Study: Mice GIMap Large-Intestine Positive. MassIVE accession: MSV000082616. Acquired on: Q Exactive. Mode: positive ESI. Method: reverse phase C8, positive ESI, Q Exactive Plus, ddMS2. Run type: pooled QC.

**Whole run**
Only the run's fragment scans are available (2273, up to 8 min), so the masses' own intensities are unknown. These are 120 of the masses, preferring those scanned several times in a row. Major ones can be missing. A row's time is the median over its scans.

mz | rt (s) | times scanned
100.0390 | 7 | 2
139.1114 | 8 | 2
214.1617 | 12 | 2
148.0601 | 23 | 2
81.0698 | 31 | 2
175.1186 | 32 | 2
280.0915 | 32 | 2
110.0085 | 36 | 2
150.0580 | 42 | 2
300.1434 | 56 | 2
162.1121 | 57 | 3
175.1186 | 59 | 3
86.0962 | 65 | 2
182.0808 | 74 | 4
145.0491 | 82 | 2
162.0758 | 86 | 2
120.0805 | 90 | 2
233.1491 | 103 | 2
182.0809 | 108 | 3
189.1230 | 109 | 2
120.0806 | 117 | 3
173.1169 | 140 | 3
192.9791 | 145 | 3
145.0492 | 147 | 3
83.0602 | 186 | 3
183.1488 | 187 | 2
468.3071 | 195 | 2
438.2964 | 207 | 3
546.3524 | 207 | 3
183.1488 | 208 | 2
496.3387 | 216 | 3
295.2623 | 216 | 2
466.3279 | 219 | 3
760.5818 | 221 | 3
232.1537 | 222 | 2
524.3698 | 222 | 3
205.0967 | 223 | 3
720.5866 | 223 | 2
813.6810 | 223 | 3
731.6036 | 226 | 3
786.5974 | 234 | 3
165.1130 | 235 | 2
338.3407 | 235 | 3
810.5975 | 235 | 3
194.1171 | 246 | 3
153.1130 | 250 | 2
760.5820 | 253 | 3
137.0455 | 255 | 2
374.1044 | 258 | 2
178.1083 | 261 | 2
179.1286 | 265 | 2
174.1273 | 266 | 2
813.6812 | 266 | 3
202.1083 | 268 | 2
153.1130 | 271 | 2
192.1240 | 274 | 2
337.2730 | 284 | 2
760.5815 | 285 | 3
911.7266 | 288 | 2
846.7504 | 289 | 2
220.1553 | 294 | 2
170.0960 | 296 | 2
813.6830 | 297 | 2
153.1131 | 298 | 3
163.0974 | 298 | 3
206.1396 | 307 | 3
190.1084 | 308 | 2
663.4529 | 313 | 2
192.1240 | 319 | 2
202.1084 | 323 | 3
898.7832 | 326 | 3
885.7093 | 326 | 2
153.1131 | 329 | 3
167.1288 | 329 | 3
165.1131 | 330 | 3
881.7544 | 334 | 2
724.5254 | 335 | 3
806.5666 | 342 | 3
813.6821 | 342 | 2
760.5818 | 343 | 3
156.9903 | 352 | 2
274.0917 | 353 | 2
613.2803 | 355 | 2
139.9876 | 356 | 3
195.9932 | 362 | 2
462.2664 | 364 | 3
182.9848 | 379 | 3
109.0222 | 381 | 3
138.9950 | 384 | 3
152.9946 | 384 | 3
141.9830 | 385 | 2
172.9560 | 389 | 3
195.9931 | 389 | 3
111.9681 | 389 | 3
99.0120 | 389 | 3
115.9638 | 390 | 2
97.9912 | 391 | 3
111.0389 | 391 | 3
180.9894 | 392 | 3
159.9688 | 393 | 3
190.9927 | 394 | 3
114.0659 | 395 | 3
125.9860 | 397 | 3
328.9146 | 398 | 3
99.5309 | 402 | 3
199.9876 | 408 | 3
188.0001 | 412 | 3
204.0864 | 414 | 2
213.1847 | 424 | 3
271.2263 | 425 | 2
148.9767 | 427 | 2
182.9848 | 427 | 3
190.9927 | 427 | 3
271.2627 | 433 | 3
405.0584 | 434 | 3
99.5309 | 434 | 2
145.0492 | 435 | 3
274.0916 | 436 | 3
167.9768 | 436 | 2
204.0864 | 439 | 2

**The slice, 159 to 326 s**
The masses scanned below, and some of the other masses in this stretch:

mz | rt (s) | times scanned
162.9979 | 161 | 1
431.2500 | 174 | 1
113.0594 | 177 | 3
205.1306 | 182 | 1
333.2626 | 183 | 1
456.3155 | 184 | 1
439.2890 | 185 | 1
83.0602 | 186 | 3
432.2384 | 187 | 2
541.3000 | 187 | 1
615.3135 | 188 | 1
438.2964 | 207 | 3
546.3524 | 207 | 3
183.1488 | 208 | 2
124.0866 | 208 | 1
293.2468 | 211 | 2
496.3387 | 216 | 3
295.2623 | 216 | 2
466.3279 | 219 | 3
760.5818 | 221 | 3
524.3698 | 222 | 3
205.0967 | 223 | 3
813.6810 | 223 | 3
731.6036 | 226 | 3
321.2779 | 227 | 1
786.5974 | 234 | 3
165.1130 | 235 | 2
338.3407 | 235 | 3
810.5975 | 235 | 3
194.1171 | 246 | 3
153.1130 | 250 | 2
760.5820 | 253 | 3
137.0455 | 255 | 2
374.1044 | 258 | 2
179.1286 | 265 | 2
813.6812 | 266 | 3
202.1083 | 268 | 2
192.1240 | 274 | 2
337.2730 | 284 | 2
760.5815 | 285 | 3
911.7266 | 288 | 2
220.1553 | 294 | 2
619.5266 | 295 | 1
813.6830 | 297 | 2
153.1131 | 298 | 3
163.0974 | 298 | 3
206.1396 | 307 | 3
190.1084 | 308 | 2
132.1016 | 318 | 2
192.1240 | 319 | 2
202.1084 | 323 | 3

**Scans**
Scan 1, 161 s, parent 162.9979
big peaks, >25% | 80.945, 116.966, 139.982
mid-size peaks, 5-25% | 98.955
Reads as inorganic or metal-containing ion. A better scan would help confirm this.

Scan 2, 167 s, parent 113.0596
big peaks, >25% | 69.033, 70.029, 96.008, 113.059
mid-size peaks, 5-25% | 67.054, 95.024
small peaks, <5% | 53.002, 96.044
Composition C6H9O2+; not identified further. May be an in-source fragment.

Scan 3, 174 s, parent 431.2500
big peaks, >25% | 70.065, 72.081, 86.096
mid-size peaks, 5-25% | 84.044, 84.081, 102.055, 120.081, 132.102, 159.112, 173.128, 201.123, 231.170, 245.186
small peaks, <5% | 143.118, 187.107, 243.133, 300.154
[M+H]+ of C19H34N4O7; a weak lead is CCC(C)C(N)C(=O)NC(C)C(=O)NC(C(=O)NC(CCC(=O)O)C(=O)O)C(C)C or something close to it.
Assigned peaks:
70.065: C4H8N+
72.081: C4H10N+
84.044: C4H6NO+
84.081: C5H10N+
86.096: C5H12N+
102.055: C4H8NO2+
120.081: C8H10N+
132.102: C6H14NO2+
143.118: C7H15N2O+
159.112: C7H15N2O2+
173.128: C8H17N2O2+
187.107: C8H15N2O3+
201.123: C9H17N2O3+
231.170: C11H23N2O3+
243.133: C11H19N2O4+
245.186: C12H25N2O3+
300.154: C13H22N3O5+

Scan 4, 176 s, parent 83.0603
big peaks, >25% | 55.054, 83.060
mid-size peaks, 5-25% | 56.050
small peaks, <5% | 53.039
Likely formula C4H6N2 ([M+H]+, ion C4H7N2+).

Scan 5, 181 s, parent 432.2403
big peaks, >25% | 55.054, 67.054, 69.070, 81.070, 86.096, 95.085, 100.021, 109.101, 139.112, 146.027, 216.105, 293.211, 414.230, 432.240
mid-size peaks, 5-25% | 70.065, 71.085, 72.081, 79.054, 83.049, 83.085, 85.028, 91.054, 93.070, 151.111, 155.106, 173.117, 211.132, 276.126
Ion C21H38NO6S+; neutral C21H37NO6S, RDBE 4; structure open.
Assigned peaks:
55.054: C4H7+
67.054: C5H7+
69.070: C5H9+
70.065: C4H8N+
71.085: C5H11+
72.081: C4H10N+
79.054: C6H7+
81.070: C6H9+
83.049: C5H7O+
83.085: C6H11+
85.028: C4H5O2+
86.096: C5H12N+
91.054: C7H7+
93.070: C7H9+
95.085: C7H11+
100.021: C4H6NS+
109.101: C8H13+
139.112: C9H15O+
146.027: C5H8NO2S+
151.111: C10H15O+
155.106: C9H15O2+
173.117: C9H17O3+
211.132: C12H19O3+
216.105: C10H18NO2S+
276.126: C12H22NO4S+
293.211: C18H29O3+
414.230: C21H36NO5S+ (H2O lost)
432.240: C21H38NO6S+ precursor

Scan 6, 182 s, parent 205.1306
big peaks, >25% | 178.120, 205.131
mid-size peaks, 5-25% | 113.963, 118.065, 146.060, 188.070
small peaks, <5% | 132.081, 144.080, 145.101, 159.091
Best ion formula, uncertain: C10H18N2NaO+.
Assigned peaks:
118.065: C8H8N+
132.081: C9H10N+
178.120: C9H17NNaO+ (HCN lost)
205.131: C10H18N2NaO+ precursor

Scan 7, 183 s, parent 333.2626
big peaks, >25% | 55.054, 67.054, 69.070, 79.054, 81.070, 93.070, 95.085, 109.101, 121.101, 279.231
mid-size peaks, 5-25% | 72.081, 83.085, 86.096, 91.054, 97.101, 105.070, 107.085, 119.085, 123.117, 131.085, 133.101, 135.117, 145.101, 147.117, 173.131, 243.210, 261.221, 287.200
Precursor loses 3 H2O to 279.231. By mass alone: 147.117 C11H15+, 145.101 C11H13+, 135.117 C10H15+, 133.101 C10H13+, 131.085 C10H11+, 123.117 C9H15+, 121.101 C9H13+, 119.085 C9H11+, 109.101 C8H13+, 107.085 C8H11+, 105.070 C8H9+, 97.101 C7H13+, 95.085 C7H11+, 93.070 C7H9+, 91.054 C7H7+, 86.096 C5H12N+, 83.085 C6H11+, 81.070 C6H9+, 79.054 C6H7+, 72.081 C4H10N+, 69.070 C5H9+, 67.054 C5H7+, 55.054 C4H7+.

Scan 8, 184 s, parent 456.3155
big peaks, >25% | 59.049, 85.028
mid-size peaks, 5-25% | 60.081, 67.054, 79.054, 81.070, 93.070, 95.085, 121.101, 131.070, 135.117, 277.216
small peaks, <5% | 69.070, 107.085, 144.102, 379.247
Best ion formula, uncertain: C21H46NO9+. Another ion of the same compound would help confirm this.
Assigned peaks:
59.049: C3H7O+
67.054: C5H7+
69.070: C5H9+
79.054: C6H7+
81.070: C6H9+
85.028: C4H5O2+
93.070: C7H9+
95.085: C7H11+
107.085: C8H11+
121.101: C9H13+
131.070: C6H11O3+
135.117: C10H15+
277.216: C18H29O2+

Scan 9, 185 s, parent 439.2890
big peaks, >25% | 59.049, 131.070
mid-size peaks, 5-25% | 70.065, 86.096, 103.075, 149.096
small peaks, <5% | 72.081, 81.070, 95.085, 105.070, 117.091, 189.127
Likely formula C21H42O9 ([M+H]+, ion C21H43O9+).
Possible structures for C21H42O9 [M+H]+ (probability):
CC(O)COC(C)COC(C)COC(C)COC(C)COC(C)COC(C)C(=O)O (in silico) 15%
CC(O)COC(C)COC(C)COC(C)COC(C)COC(C)COCCC(=O)O 9%
not listed 76%
Assigned peaks:
59.049: C3H7O+
81.070: C6H9+
95.085: C7H11+
103.075: C5H11O2+
105.070: C8H9+
117.091: C6H13O2+
131.070: C6H11O3+
149.096: C10H13O+
189.127: C13H17O+

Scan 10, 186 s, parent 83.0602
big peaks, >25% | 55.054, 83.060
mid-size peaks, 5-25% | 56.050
Likely formula C4H6N2 ([M+H]+, ion C4H7N2+).

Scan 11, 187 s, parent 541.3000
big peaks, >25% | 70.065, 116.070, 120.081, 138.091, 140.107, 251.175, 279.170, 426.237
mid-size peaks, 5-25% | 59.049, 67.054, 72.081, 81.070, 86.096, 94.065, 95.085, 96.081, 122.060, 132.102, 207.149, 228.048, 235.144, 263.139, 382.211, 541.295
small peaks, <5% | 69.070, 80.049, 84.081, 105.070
Likely formula C29H40N4O6 ([M+H]+, ion C29H41N4O6+).
Assigned peaks:
59.049: C3H7O+
67.054: C5H7+
69.070: C5H9+
70.065: C4H8N+
72.081: C4H10N+
80.049: C5H6N+
81.070: C6H9+
84.081: C5H10N+
86.096: C5H12N+
94.065: C6H8N+
95.085: C7H11+
96.081: C6H10N+
105.070: C8H9+
116.070: C5H10NO2+
120.081: C8H10N+
122.060: C7H8NO+
132.102: C6H14NO2+
138.091: C8H12NO+
140.107: C8H14NO+
207.149: C12H19N2O+
235.144: C13H19N2O2+
251.175: C14H23N2O2+
263.139: C14H19N2O3+
279.170: C15H23N2O3+
382.211: C22H28N3O3+
426.237: C24H32N3O4+
541.295: C29H41N4O6+ precursor

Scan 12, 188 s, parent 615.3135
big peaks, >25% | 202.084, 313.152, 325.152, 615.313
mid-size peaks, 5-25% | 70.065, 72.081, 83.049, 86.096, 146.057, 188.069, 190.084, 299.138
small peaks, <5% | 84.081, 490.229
[M+Na]+ of C33H44N4O6; best candidate, uncertain: Urobilinogen, CCC1=C(C)C(Cc2[nH]c(Cc3[nH]c(CC4NC(=O)C(C)=C4CC)c(C)c3CCC(=O)O)c(CCC(=O)O)c2C)NC1=O. Class: Tetrapyrroles and derivatives.
Possible structures for C33H44N4O6 [M+Na]+ (probability):
Urobilinogen, CCC1=C(C)C(Cc2[nH]c(Cc3[nH]c(CC4NC(=O)C(C)=C4CC)c(C)c3CCC(=O)O)c(CCC(=O)O)c2C)NC1=O 54%
CCC1=C(C)C(Cc2[nH]c(Cc3[nH]c(CC4NC(=O)C(CC)=C4C)c(C)c3CCC(=O)O)c(CCC(=O)O)c2C)NC1=O 10%
not listed 36%
Assigned peaks:
70.065: C4H8N+
72.081: C4H10N+
83.049: C5H7O+
84.081: C5H10N+
86.096: C5H12N+
146.057: C7H9NNaO+
190.084: C9H13NNaO2+
202.084: C10H13NNaO2+
299.138: C17H19N2O3+
313.152: C16H22N2NaO3+
325.152: C17H22N2NaO3+
490.229: C26H33N3NaO5+
615.313: C33H44N4NaO6+ precursor

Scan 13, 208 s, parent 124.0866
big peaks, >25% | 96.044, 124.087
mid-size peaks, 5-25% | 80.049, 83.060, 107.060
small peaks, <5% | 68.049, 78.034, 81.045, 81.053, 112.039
Composition C6H10N3+; not identified further.
Assigned peaks:
68.049: C4H6N+ (C2H4N2 lost)
78.034: C5H4N+ (CH6N2 lost)
80.049: C5H6N+ (CH4N2 lost)
81.045: C4H5N2+ (C2H5N lost)
83.060: C4H7N2+ (C2H3N lost)
107.060: C6H7N2+ (NH3 lost)
124.087: C6H10N3+ precursor

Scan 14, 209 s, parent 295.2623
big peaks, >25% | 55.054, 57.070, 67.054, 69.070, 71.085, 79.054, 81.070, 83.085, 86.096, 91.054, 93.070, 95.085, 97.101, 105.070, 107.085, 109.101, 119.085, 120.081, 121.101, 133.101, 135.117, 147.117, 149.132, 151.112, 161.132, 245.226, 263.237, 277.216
Precursor loses CH4O to 263.237. By mass alone: 151.112 C10H15O+, 149.132 C11H17+, 135.117 C10H15+, 121.101 C9H13+, 109.101 C8H13+, 107.085 C8H11+, 97.101 C7H13+, 95.085 C7H11+, 93.070 C7H9+, 91.054 C7H7+, 86.096 C5H12N+, 83.085 C6H11+, 81.070 C6H9+, 79.054 C6H7+, 71.085 C5H11+, 69.070 C5H9+, 67.054 C5H7+, 57.070 C4H9+, 55.054 C4H7+.

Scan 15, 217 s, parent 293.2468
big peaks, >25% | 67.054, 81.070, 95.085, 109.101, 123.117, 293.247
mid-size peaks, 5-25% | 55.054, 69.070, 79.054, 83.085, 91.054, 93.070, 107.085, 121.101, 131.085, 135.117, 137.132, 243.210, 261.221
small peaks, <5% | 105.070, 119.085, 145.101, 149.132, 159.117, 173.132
Tentatively the lipid FA 18:3 methyl ester (C19H32O2, [M+H]+).
Assigned peaks:
55.054: C4H7+
67.054: C5H7+
69.070: C5H9+
79.054: C6H7+
81.070: C6H9+
83.085: C6H11+
91.054: C7H7+
93.070: C7H9+
95.085: C7H11+
105.070: C8H9+
107.085: C8H11+
109.101: C8H13+
119.085: C9H11+
121.101: C9H13+
123.117: C9H15+
131.085: C10H11+
135.117: C10H15+
137.132: C10H17+
145.101: C11H13+
149.132: C11H17+
159.117: C12H15+
243.210: C18H27+
261.221: C18H29O+ (CH4O lost)
293.247: C19H33O2+ precursor

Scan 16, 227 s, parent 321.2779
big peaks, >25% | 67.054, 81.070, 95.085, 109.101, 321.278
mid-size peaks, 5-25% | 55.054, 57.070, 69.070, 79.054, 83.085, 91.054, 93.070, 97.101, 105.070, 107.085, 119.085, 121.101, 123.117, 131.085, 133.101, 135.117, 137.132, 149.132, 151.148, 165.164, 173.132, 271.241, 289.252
Composition C21H37O2+; not identified further.
Assigned peaks:
55.054: C4H7+
57.070: C4H9+
67.054: C5H7+
69.070: C5H9+
79.054: C6H7+
81.070: C6H9+
83.085: C6H11+
91.054: C7H7+
93.070: C7H9+
95.085: C7H11+
97.101: C7H13+
105.070: C8H9+
107.085: C8H11+
109.101: C8H13+
119.085: C9H11+
121.101: C9H13+
123.117: C9H15+
131.085: C10H11+
133.101: C10H13+
135.117: C10H15+
137.132: C10H17+
149.132: C11H17+
151.148: C11H19+
165.164: C12H21+
173.132: C13H17+
271.241: C20H31+
289.252: C20H33O+ (CH4O lost)
321.278: C21H37O2+ precursor

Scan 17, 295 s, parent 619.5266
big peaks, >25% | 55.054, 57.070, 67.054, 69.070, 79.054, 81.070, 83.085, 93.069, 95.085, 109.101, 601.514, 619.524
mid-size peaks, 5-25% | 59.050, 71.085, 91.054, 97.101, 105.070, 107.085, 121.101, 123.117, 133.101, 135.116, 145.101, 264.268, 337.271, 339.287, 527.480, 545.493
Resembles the [M+H]+ spectrum of DG 36:2 (m/z 621.5453); the precursor differs by -H2. (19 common, 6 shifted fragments) Formula C39H70O5, [M+H]+. The formula is firmer than the structure.
Assigned peaks:
55.054: C4H7+
57.070: C4H9+
67.054: C5H7+
69.070: C5H9+
71.085: C5H11+
79.054: C6H7+
81.070: C6H9+
83.085: C6H11+
91.054: C7H7+
93.069: C7H9+
95.085: C7H11+
97.101: C7H13+
105.070: C8H9+
107.085: C8H11+
109.101: C8H13+
121.101: C9H13+
123.117: C9H15+
133.101: C10H13+
135.116: C10H15+
145.101: C11H13+
619.524: C39H71O5+ precursor

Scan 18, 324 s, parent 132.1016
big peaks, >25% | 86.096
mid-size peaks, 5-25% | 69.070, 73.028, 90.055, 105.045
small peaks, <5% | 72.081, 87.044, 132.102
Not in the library, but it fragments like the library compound (CCCCNNC(C)=O) offset by +0.9840 = +O -HN. 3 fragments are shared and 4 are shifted. Likely C6H13NO2, observed as [M+H]+. Suggests NH replaced by O (such as amide to acid). The scaffold is a hypothesis.
Assigned peaks:
72.081: C4H10N+ (C2H4O2 lost)
73.028: C3H5O2+ (C3H9N lost)
86.096: C5H12N+ (CH2O2 lost)
87.044: C4H7O2+ (C2H7N lost)
90.055: C3H8NO2+ (C3H6 lost)
132.102: C6H14NO2+ precursor

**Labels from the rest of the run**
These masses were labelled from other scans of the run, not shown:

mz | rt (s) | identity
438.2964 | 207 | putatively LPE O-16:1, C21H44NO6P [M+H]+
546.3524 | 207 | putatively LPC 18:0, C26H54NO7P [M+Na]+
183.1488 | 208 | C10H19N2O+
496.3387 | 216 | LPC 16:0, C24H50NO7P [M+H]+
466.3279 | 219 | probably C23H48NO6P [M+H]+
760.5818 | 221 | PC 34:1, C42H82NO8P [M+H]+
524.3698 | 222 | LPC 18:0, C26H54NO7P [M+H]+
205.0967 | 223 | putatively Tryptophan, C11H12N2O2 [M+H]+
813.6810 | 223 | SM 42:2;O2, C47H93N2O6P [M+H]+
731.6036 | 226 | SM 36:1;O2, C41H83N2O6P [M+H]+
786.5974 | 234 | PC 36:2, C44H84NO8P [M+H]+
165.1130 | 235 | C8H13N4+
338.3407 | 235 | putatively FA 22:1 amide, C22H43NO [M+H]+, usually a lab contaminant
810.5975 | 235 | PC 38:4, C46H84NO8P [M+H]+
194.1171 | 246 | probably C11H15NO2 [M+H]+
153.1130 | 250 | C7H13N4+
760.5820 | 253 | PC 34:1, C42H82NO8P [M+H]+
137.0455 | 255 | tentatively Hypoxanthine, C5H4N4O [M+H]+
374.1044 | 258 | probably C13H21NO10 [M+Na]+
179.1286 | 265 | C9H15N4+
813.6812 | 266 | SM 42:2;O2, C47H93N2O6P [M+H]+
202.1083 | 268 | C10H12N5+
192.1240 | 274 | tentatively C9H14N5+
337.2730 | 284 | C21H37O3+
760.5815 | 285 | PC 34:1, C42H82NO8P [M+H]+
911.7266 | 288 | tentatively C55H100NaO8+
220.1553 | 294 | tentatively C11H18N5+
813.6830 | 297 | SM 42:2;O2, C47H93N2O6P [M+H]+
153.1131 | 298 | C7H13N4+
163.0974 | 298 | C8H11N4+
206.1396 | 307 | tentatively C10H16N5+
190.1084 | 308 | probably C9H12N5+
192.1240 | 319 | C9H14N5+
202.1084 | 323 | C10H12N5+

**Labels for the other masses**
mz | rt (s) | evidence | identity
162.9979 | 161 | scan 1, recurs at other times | probably an inorganic or metal-containing ion (perhaps background, or a peak's tail)
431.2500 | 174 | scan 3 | tentatively CCC(C)C(N)C(=O)NC(C)C(=O)NC(C(=O)NC(CCC(=O)O)C(=O)O)C(C)C or an isomer, C19H34N4O7 [M+H]+
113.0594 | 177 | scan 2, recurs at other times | probably C6H9O2+ (perhaps background, or a peak's tail)
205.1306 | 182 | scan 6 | tentatively C10H18N2NaO+
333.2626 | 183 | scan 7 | unknown
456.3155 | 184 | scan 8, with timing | probably [M+NH4]+ of the molecule that gives 439.2890 (C21H42O9)
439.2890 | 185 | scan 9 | probably C21H42O9 [M+H]+
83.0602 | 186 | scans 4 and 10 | probably C4H6N2 [M+H]+
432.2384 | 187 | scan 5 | C21H38NO6S+
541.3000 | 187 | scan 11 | probably C29H40N4O6 [M+H]+
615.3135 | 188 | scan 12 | tentatively Urobilinogen, C33H44N4O6 [M+Na]+
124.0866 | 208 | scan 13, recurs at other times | C6H10N3+ (perhaps background, or a peak's tail)
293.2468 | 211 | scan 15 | tentatively FA 18:3 methyl ester, C19H32O2 [M+H]+
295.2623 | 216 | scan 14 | unknown
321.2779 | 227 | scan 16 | C21H37O2+
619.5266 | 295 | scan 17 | probably C39H70O5 [M+H]+
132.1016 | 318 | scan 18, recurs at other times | probably C6H13NO2 [M+H]+ (perhaps background, or a peak's tail)

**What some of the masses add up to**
- At 185 s, 2 masses probably come from one molecule, C21H42O9: 439.2890 [M+H]+ and 456.3155 [M+NH4]+.